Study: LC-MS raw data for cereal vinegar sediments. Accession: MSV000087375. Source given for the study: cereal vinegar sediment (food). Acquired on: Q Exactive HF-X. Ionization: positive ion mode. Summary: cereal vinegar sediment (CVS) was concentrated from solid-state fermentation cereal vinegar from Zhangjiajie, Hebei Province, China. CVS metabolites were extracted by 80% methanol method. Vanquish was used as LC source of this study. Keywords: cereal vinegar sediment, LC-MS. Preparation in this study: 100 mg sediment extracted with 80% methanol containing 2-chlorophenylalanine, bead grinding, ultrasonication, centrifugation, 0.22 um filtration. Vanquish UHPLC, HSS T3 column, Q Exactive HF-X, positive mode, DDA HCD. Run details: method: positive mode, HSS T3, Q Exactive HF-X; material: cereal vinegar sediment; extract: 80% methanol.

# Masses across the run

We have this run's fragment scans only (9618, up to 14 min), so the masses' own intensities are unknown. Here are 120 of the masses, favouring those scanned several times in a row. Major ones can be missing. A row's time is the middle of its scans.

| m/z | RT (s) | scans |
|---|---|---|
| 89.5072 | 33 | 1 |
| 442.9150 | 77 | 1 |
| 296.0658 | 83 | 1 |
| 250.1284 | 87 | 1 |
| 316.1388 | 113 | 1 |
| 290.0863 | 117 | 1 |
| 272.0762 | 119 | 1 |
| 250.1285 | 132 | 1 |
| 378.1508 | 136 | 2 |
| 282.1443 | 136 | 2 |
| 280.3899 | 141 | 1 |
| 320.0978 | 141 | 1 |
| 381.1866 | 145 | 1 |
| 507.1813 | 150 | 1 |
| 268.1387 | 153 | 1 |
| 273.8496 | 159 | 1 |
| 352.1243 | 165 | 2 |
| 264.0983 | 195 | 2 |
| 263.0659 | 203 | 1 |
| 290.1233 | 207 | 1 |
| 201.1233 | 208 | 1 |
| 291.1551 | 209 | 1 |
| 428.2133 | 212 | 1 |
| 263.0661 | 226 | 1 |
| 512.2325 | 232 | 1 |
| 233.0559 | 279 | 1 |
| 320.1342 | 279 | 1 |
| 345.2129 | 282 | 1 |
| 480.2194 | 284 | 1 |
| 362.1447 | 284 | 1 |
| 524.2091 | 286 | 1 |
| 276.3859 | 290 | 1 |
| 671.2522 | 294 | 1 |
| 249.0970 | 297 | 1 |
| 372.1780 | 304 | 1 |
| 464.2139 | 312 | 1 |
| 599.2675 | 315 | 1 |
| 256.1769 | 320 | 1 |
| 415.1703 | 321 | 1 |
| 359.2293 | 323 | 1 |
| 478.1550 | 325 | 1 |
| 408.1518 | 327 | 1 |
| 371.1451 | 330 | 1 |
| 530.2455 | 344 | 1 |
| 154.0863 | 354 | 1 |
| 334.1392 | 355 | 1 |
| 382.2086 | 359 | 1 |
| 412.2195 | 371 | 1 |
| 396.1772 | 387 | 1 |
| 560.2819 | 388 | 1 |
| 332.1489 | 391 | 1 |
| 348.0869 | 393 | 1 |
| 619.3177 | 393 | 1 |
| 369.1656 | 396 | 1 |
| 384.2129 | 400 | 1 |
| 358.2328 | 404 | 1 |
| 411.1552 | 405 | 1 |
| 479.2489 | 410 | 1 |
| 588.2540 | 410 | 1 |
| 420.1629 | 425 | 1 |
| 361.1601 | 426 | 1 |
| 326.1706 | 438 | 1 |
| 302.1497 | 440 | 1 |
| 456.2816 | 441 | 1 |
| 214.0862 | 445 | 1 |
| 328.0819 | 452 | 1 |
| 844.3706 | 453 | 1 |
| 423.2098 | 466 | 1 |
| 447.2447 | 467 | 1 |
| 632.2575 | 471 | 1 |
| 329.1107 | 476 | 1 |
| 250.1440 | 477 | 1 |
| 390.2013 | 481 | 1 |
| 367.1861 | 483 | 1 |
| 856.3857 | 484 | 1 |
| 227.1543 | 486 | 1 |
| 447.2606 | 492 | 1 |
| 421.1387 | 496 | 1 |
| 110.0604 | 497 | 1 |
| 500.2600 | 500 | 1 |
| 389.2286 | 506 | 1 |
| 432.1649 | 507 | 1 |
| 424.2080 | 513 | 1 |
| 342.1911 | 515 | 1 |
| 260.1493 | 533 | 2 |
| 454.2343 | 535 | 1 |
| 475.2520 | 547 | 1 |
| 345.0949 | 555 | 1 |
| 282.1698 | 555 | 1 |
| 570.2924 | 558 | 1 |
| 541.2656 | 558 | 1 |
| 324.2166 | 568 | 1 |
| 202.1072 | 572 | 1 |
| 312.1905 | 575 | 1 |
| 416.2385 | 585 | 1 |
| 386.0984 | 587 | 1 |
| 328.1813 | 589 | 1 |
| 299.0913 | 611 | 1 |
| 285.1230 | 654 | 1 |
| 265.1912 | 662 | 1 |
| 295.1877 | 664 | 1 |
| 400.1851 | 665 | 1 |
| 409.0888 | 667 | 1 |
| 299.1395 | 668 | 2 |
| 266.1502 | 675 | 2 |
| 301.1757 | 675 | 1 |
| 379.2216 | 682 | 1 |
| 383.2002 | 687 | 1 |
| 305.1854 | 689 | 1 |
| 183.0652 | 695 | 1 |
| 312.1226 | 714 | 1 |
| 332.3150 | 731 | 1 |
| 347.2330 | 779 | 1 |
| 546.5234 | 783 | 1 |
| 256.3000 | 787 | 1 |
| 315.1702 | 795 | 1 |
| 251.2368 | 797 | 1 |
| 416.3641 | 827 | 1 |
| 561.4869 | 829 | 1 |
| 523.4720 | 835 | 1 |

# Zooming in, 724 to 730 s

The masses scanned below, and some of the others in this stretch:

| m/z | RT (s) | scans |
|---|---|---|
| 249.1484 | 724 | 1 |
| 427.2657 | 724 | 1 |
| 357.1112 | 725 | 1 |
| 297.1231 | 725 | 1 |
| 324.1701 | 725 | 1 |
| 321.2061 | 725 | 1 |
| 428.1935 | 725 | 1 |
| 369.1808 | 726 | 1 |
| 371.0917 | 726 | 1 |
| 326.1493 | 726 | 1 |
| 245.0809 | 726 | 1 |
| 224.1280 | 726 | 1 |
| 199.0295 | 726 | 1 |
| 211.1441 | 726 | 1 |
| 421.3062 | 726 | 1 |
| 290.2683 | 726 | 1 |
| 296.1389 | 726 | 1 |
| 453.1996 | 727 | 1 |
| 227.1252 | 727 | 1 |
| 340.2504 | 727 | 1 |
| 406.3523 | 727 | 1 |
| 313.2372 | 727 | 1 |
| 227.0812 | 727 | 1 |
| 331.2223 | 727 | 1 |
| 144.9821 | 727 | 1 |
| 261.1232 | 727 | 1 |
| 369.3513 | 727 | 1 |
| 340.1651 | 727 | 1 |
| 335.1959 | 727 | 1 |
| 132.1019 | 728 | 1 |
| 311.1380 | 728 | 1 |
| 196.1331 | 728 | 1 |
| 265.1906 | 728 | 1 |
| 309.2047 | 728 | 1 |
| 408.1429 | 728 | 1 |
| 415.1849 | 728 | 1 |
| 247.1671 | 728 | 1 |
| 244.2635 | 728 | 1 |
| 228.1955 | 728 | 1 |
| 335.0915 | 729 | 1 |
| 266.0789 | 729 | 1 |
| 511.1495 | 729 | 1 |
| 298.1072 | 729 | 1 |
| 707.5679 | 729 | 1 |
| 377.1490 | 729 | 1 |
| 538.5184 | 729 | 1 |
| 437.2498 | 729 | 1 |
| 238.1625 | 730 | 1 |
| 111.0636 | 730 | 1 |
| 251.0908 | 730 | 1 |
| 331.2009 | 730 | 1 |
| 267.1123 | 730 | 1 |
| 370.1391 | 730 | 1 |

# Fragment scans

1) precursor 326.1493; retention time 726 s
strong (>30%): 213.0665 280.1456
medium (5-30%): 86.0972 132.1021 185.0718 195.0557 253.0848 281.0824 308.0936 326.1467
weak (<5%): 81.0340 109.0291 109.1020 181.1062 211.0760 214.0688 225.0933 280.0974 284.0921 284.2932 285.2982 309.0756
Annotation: Ion C18H20N3O3+, likely [M+H]+ of C18H19N3O3; structure open.
Structure candidates for C18H19N3O3 [M+H]+, most likely first: CC(C)CC(NC(=O)c1cc2c(cn1)[nH]c1ccccc12)C(=O)O, p=0.22 | CCC(C)C(NC(=O)c1cc2c(cn1)[nH]c1ccccc12)C(=O)O, p=0.18 | other, p=0.60
Peak assignments: 86.0972 = C5H12N+ | 132.1021 = C6H14NO2+ (C12H6N2O lost) | 185.0718 = C11H9N2O+ (C7H11NO2 lost) | 195.0557 = C12H7N2O+ (C6H13NO2 lost) | 213.0665 = C12H9N2O2+ (C6H11NO lost) | 280.1456 = C17H18N3O+ (CH2O2 lost)

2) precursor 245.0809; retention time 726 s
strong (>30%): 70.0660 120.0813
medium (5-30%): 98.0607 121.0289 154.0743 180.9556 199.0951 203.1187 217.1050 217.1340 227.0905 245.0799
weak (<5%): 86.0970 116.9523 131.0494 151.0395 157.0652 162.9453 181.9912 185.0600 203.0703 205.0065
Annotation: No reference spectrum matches. No confident formula. By mass alone: 98.0607 C5H8NO+, 70.0660 C4H8N+.

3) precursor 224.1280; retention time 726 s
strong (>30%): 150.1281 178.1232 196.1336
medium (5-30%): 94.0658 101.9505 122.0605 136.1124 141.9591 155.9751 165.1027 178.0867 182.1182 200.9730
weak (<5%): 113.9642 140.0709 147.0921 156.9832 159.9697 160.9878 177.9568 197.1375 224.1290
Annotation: Ion formula C12H18NO3+; adduct and structure open. Likely class: Carboxylic acids and derivatives.
Peak assignments: 94.0658 = C6H8N+ (C6H10O3 lost) | 122.0605 = C7H8NO+ (C5H10O2 lost) | 136.1124 = C9H14N+ (C3H4O3 lost) | 140.0709 = C7H10NO2+ (C5H8O lost) | 150.1281 = C10H16N+ (C2H2O3 lost) | 178.0867 = C10H12NO2+ (C2H6O lost) | 178.1232 = C11H16NO+ (CH2O2 lost) | 182.1182 = C10H16NO2+ (C2H2O lost) | 196.1336 = C11H18NO2+ (CO lost) | 224.1290 = precursor

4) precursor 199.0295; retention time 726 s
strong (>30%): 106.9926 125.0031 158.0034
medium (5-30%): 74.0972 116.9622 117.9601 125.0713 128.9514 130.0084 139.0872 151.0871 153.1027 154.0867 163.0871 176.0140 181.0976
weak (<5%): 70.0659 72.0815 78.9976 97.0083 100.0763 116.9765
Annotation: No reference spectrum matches. No confident formula.

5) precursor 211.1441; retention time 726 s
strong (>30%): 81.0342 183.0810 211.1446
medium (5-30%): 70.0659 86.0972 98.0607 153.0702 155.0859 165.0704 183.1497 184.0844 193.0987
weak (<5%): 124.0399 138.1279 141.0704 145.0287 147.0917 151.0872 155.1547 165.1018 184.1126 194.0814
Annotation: Ion C11H19N2O2+, likely [M+H]+ of C11H18N2O2; structure open.

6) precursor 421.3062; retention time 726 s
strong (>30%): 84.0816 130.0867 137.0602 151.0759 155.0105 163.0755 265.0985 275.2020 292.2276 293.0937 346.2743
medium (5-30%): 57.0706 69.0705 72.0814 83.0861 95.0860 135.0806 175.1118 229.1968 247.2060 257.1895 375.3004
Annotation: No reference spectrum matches. No confident formula. By mass alone: 130.0867 C6H12NO2+, 95.0860 C7H11+, 84.0816 C5H10N+, 83.0861 C6H11+, 72.0814 C4H10N+, 69.0705 C5H9+, 57.0706 C4H9+.

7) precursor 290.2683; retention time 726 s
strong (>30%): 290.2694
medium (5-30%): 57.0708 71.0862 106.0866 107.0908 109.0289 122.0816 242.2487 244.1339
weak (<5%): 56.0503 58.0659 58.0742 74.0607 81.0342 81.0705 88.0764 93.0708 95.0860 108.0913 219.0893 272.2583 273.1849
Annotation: Tentative composition C16H36NO3+.
Peak assignments: 56.0503 = C3H6N+ | 57.0708 = C4H9+ | 58.0659 = C3H8N+ | 71.0862 = C5H11+ | 74.0607 = C3H8NO+ | 81.0342 = C5H5O+ | 81.0705 = C6H9+ | 88.0764 = C4H10NO+ | 93.0708 = C7H9+ | 95.0860 = C7H11+ | 106.0866 = C4H12NO2+ (C12H24O lost) | 122.0816 = C4H12NO3+ (C12H24 lost) | 242.2487 = C15H32NO+ (CH4O2 lost) | 290.2694 = precursor

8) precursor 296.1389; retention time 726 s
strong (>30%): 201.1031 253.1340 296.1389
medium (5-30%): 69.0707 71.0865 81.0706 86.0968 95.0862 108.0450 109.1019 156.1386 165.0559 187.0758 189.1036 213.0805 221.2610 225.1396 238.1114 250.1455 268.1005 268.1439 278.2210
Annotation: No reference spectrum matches. Candidate ion formulas, none certain: C17H18N3O2+, score 0.63. The first would be C17H17N3O2 as [M+H]+. Assuming C17H18N3O2+: fragments: 253.1340 C16H17N2O+, 225.1396 C15H17N2+, 201.1031 C12H13N2O+, 189.1036 C11H13N2O+, 187.0758 C12H11O2+, 109.1019 C8H13+, 108.0450 C6H6NO+, 95.0862 C7H11+, 86.0968 C5H12N+, 81.0706 C6H9+, 71.0865 C5H11+, 69.0707 C5H9+. Losses from the precursor: HNCO to 253.1340.

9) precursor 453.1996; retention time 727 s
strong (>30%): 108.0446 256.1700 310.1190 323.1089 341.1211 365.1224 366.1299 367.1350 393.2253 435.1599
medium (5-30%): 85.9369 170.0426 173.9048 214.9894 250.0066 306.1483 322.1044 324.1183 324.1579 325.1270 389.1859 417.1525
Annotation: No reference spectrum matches. No confident formula. Losses from the precursor: CH2O2 + H2O to 389.1859, C5H7NO3 to 324.1579. By mass alone: 108.0446 C6H6NO+.

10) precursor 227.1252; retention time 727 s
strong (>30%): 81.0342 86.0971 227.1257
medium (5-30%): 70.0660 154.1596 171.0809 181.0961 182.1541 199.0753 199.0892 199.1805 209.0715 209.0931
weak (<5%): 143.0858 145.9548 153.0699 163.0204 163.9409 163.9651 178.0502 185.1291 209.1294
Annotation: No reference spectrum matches. No confident formula.

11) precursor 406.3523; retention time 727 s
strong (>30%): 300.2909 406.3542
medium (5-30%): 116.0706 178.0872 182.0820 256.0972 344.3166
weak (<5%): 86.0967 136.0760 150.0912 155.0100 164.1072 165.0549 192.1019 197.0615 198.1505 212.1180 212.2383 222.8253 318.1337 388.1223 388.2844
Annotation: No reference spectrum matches. Candidate ion formulas, none certain: C22H48NO5+, score 0.66. Assuming C22H48NO5+: peaks explained: 344.3166 C20H42NO3+, 300.2909 C18H38NO2+, 212.2383 C14H30N+, 198.1505 C11H20NO2+, 164.1072 C10H14NO+, 150.0912 C9H12NO+.

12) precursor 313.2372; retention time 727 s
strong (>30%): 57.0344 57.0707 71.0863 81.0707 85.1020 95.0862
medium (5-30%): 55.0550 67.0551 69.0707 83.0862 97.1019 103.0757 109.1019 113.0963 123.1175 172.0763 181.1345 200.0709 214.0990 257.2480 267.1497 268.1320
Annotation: Ion formula C18H33O4+; adduct and structure open.
Peak assignments: 55.0550 = C4H7+ | 57.0344 = C3H5O+ | 57.0707 = C4H9+ | 67.0551 = C5H7+ | 69.0707 = C5H9+ | 71.0863 = C5H11+ | 81.0707 = C6H9+ | 83.0862 = C6H11+ | 85.1020 = C6H13+ | 95.0862 = C7H11+ | 97.1019 = C7H13+ | 103.0757 = C5H11O2+ | 109.1019 = C8H13+ | 113.0963 = C7H13O+ | 123.1175 = C9H15+ (C9H18O4 lost) | 257.2480 = C16H33O2+ (C2O2 lost)

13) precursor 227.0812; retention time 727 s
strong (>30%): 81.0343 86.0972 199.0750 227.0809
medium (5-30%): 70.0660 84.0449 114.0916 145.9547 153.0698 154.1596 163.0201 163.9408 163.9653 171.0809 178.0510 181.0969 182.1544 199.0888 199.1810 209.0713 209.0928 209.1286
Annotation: Ion C13H11N2O2+, likely [M+H]+ of C13H10N2O2; structure open.

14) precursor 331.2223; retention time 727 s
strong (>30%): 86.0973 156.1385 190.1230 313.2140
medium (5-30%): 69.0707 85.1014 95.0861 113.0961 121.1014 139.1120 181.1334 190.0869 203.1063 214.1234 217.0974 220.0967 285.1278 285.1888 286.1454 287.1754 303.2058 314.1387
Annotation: Tentative composition C16H31N2O5+. This spectrum alone may not be enough to confirm it.
Peak assignments: 69.0707 = C5H9+ | 85.1014 = C6H13+ | 86.0973 = C5H12N+ | 95.0861 = C7H11+ | 113.0961 = C7H13O+ | 121.1014 = C9H13+ | 139.1120 = C9H15O+ (C7H16N2O4 lost) | 156.1385 = C9H18NO+ (C7H13NO4 lost) | 214.1234 = C14H16NO+ | 313.2140 = C16H29N2O4+ (H2O lost)

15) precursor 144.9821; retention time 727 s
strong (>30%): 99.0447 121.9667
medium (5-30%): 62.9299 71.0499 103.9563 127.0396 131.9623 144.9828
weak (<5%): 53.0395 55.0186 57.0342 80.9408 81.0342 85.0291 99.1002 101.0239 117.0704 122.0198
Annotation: Likely inorganic or metal-containing ion. A better scan would help confirm this.

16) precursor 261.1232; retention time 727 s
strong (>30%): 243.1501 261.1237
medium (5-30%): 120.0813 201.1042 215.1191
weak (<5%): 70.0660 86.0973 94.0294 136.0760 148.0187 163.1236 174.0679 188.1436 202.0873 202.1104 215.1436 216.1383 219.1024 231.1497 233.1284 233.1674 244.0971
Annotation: Ion C14H17N2O3+, likely [M+H]+ of C14H16N2O3; structure open.

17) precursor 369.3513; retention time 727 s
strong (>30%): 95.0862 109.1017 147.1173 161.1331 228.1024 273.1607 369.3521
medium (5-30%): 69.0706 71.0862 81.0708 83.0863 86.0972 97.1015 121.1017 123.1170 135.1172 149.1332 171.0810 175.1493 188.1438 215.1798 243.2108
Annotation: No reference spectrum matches. No confident formula. By mass alone: 161.1331 C12H17+, 149.1332 C11H17+, 147.1173 C11H15+, 135.1172 C10H15+, 123.1170 C9H15+, 121.1017 C9H13+, 109.1017 C8H13+, 97.1015 C7H13+, 95.0862 C7H11+, 86.0972 C5H12N+, 83.0863 C6H11+, 81.0708 C6H9+, 71.0862 C5H11+, 69.0706 C5H9+.

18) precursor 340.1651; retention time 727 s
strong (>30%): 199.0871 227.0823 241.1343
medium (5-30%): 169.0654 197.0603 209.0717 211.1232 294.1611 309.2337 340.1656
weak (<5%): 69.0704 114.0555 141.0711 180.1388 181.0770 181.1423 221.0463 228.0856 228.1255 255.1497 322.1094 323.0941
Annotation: Ion C19H22N3O3+, likely [M+H]+ of C19H21N3O3; structure open.
Structure candidates for C19H21N3O3 [M+H]+, most likely first: CCC(C)C(NC(=O)c1cc2c([nH]c3ccccc32)c(C)n1)C(=O)O, p=0.07 | Cc1nc(C(=O)NC(CC(C)C)C(=O)O)cc2c1[nH]c1ccccc12, p=0.05 | other, p=0.88
Peak assignments: 169.0654 = C12H9O+ (C7H13N3O2 lost) | 197.0603 = C13H9O2+ (C6H13N3O lost) | 199.0871 = C12H11N2O+ (C7H11NO2 lost) | 209.0717 = C13H9N2O+ (C6H13NO2 lost) | 211.1232 = C14H15N2+ (C5H7NO3 lost) | 227.0823 = C13H11N2O2+ (C6H11NO lost) | 241.1343 = C15H17N2O+ (C4H5NO2 lost) | 294.1611 = C18H20N3O+ (CH2O2 lost) | 340.1656 = precursor

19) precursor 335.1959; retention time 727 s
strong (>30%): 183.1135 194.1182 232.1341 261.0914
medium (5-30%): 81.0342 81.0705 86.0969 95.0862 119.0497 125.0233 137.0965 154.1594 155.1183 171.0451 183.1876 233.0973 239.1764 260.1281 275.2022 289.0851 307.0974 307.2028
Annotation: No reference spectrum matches. Candidate ion formulas, none certain: C18H27N2O4+, score 0.76. The first would be C18H26N2O4 as [M+H]+. Assuming C18H27N2O4+: assigned ions: 307.2028 C17H27N2O3+, 239.1764 C13H23N2O2+, 232.1341 C14H18NO2+, 194.1182 C11H16NO2+, 183.1135 C9H15N2O2+, 171.0451 C11H7O2+, 155.1183 C8H15N2O+, 154.1594 C10H20N+, 137.0965 C9H13O+, 125.0233 C6H5O3+, 119.0497 C8H7O+, 95.0862 C7H11+, 86.0969 C5H12N+, 81.0705 C6H9+, 81.0342 C5H5O+. Losses from the precursor: CO to 307.2028.

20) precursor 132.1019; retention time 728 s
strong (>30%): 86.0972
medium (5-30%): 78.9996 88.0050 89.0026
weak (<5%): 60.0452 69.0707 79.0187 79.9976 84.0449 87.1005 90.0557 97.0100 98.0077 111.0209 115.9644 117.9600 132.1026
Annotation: Ion C6H14NO2+, likely [M+H]+ of C6H13NO2; structure open. Likely class: Carboxylic acids and derivatives.
Structure candidates for C6H13NO2 [M+H]+, most likely first: Leucine, CC(C)CC(N)C(=O)O, p=0.13 | Isoleucine, CCC(C)C(N)C(=O)O, p=0.06 | Norleucine, CCCCC(N)C(=O)O, p=0.04 | other, p=0.77
Peak assignments: 86.0972 = C5H12N+ (CH2O2 lost) | 132.1026 = precursor

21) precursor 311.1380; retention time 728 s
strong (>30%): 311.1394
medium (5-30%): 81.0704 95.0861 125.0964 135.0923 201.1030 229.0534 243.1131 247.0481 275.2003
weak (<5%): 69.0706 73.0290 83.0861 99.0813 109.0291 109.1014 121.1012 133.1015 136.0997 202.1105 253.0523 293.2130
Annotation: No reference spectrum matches. No confident formula. By mass alone: 135.0923 C8H11N2+, 133.1015 C10H13+, 125.0964 C8H13O+, 121.1012 C9H13+, 109.1014 C8H13+, 109.0291 C6H5O2+, 99.0813 C6H11O+, 95.0861 C7H11+, 83.0861 C6H11+, 81.0704 C6H9+, 73.0290 C3H5O2+, 69.0706 C5H9+.

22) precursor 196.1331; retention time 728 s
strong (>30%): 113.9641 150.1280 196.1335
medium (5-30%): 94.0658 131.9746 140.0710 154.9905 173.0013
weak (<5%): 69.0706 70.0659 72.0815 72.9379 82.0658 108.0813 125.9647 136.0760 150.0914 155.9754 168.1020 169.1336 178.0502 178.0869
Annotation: Ion formula C11H18NO2+; adduct and structure open.

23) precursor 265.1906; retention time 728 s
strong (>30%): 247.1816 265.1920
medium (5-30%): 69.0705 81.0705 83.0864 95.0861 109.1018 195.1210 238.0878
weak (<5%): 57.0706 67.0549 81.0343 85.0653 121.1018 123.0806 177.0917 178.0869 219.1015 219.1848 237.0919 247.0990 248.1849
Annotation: Ion formula C15H25N2O2+; adduct and structure open.
Peak assignments: 57.0706 = C4H9+ | 67.0549 = C5H7+ (C10H18N2O2 lost) | 69.0705 = C5H9+ (C10H16N2O2 lost) | 81.0343 = C5H5O+ (C10H20N2O lost) | 81.0705 = C6H9+ (C9H16N2O2 lost) | 83.0864 = C6H11+ (C9H14N2O2 lost) | 85.0653 = C5H9O+ (C10H16N2O lost) | 95.0861 = C7H11+ (C8H14N2O2 lost) | 109.1018 = C8H13+ (C7H12N2O2 lost) | 121.1018 = C9H13+ (C6H12N2O2 lost) | 123.0806 = C8H11O+ (C7H14N2O lost) | 177.0917 = C11H13O2+ (C4H12N2 lost) | 178.0869 = C10H12NO2+ (C5H13N lost) | 247.1816 = C15H23N2O+ (H2O lost) | 265.1920 = precursor

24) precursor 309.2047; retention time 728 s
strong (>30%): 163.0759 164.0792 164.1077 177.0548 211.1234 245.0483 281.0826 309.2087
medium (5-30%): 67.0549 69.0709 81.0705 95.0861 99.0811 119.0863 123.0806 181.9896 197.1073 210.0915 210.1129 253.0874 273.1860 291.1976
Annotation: Tentative composition C18H29O4+. This spectrum alone may not be enough to confirm it.

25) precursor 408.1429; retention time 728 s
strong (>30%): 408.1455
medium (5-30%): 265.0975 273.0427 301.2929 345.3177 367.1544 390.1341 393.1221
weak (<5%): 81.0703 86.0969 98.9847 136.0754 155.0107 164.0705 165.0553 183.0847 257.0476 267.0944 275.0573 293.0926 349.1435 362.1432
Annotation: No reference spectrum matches. No confident formula. Losses from the precursor: H2O to 390.1341. By mass alone: 86.0969 C5H12N+, 81.0703 C6H9+.

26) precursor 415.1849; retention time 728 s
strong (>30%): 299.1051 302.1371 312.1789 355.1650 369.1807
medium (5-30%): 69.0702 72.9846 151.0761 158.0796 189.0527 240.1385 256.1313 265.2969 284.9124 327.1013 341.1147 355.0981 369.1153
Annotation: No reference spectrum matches. No confident formula. Losses from the precursor: CH2O2 to 369.1807, C2H4O2 to 355.1650. By mass alone: 69.0702 C5H9+.

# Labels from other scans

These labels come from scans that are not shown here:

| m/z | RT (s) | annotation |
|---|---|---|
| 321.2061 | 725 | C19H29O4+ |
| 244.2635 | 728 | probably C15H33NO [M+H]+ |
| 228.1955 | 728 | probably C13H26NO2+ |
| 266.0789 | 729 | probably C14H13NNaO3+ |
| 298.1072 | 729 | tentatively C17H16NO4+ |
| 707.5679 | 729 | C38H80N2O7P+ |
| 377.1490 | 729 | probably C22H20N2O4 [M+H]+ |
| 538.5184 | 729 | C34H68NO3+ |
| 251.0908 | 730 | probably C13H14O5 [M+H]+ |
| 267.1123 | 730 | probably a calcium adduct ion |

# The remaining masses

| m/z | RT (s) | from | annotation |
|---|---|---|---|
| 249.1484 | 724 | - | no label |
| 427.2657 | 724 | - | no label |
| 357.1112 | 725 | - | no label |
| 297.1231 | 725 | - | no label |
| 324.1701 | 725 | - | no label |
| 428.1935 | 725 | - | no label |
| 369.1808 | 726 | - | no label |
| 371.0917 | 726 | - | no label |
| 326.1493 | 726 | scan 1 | probably C18H19N3O3 [M+H]+ |
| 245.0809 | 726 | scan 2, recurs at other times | no label (perhaps background, or a peak's tail) |
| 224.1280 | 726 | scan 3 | C12H18NO3+ |
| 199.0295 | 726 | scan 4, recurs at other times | no label (perhaps background, or a peak's tail) |
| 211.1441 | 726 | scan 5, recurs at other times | probably C11H18N2O2 [M+H]+ (perhaps background, or a peak's tail) |
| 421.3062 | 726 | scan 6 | no label |
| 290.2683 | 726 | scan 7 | tentatively C16H36NO3+ |
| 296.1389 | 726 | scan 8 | no label |
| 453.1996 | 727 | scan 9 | no label |
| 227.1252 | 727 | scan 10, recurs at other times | no label (perhaps background, or a peak's tail) |
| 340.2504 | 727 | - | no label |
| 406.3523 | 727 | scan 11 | no label |
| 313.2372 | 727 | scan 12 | C18H33O4+ |
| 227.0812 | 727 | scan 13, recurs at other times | probably C13H10N2O2 [M+H]+ (perhaps background, or a peak's tail) |
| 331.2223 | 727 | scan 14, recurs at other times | tentatively C16H31N2O5+ (perhaps background, or a peak's tail) |
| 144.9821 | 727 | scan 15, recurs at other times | probably an inorganic or metal-containing ion (perhaps background, or a peak's tail) |
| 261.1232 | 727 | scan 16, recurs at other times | probably C14H16N2O3 [M+H]+ (perhaps background, or a peak's tail) |
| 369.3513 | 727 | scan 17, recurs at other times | no label (perhaps background, or a peak's tail) |
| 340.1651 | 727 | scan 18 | probably C19H21N3O3 [M+H]+ |
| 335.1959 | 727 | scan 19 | no label |
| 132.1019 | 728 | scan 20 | probably C6H13NO2 [M+H]+ |
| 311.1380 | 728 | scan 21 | no label |
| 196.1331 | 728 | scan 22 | probably C11H18NO2+ |
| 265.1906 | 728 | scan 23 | C15H25N2O2+ |
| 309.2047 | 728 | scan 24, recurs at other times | tentatively C18H29O4+ (perhaps background, or a peak's tail) |
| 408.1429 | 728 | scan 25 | no label |
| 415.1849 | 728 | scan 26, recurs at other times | no label (perhaps background, or a peak's tail) |
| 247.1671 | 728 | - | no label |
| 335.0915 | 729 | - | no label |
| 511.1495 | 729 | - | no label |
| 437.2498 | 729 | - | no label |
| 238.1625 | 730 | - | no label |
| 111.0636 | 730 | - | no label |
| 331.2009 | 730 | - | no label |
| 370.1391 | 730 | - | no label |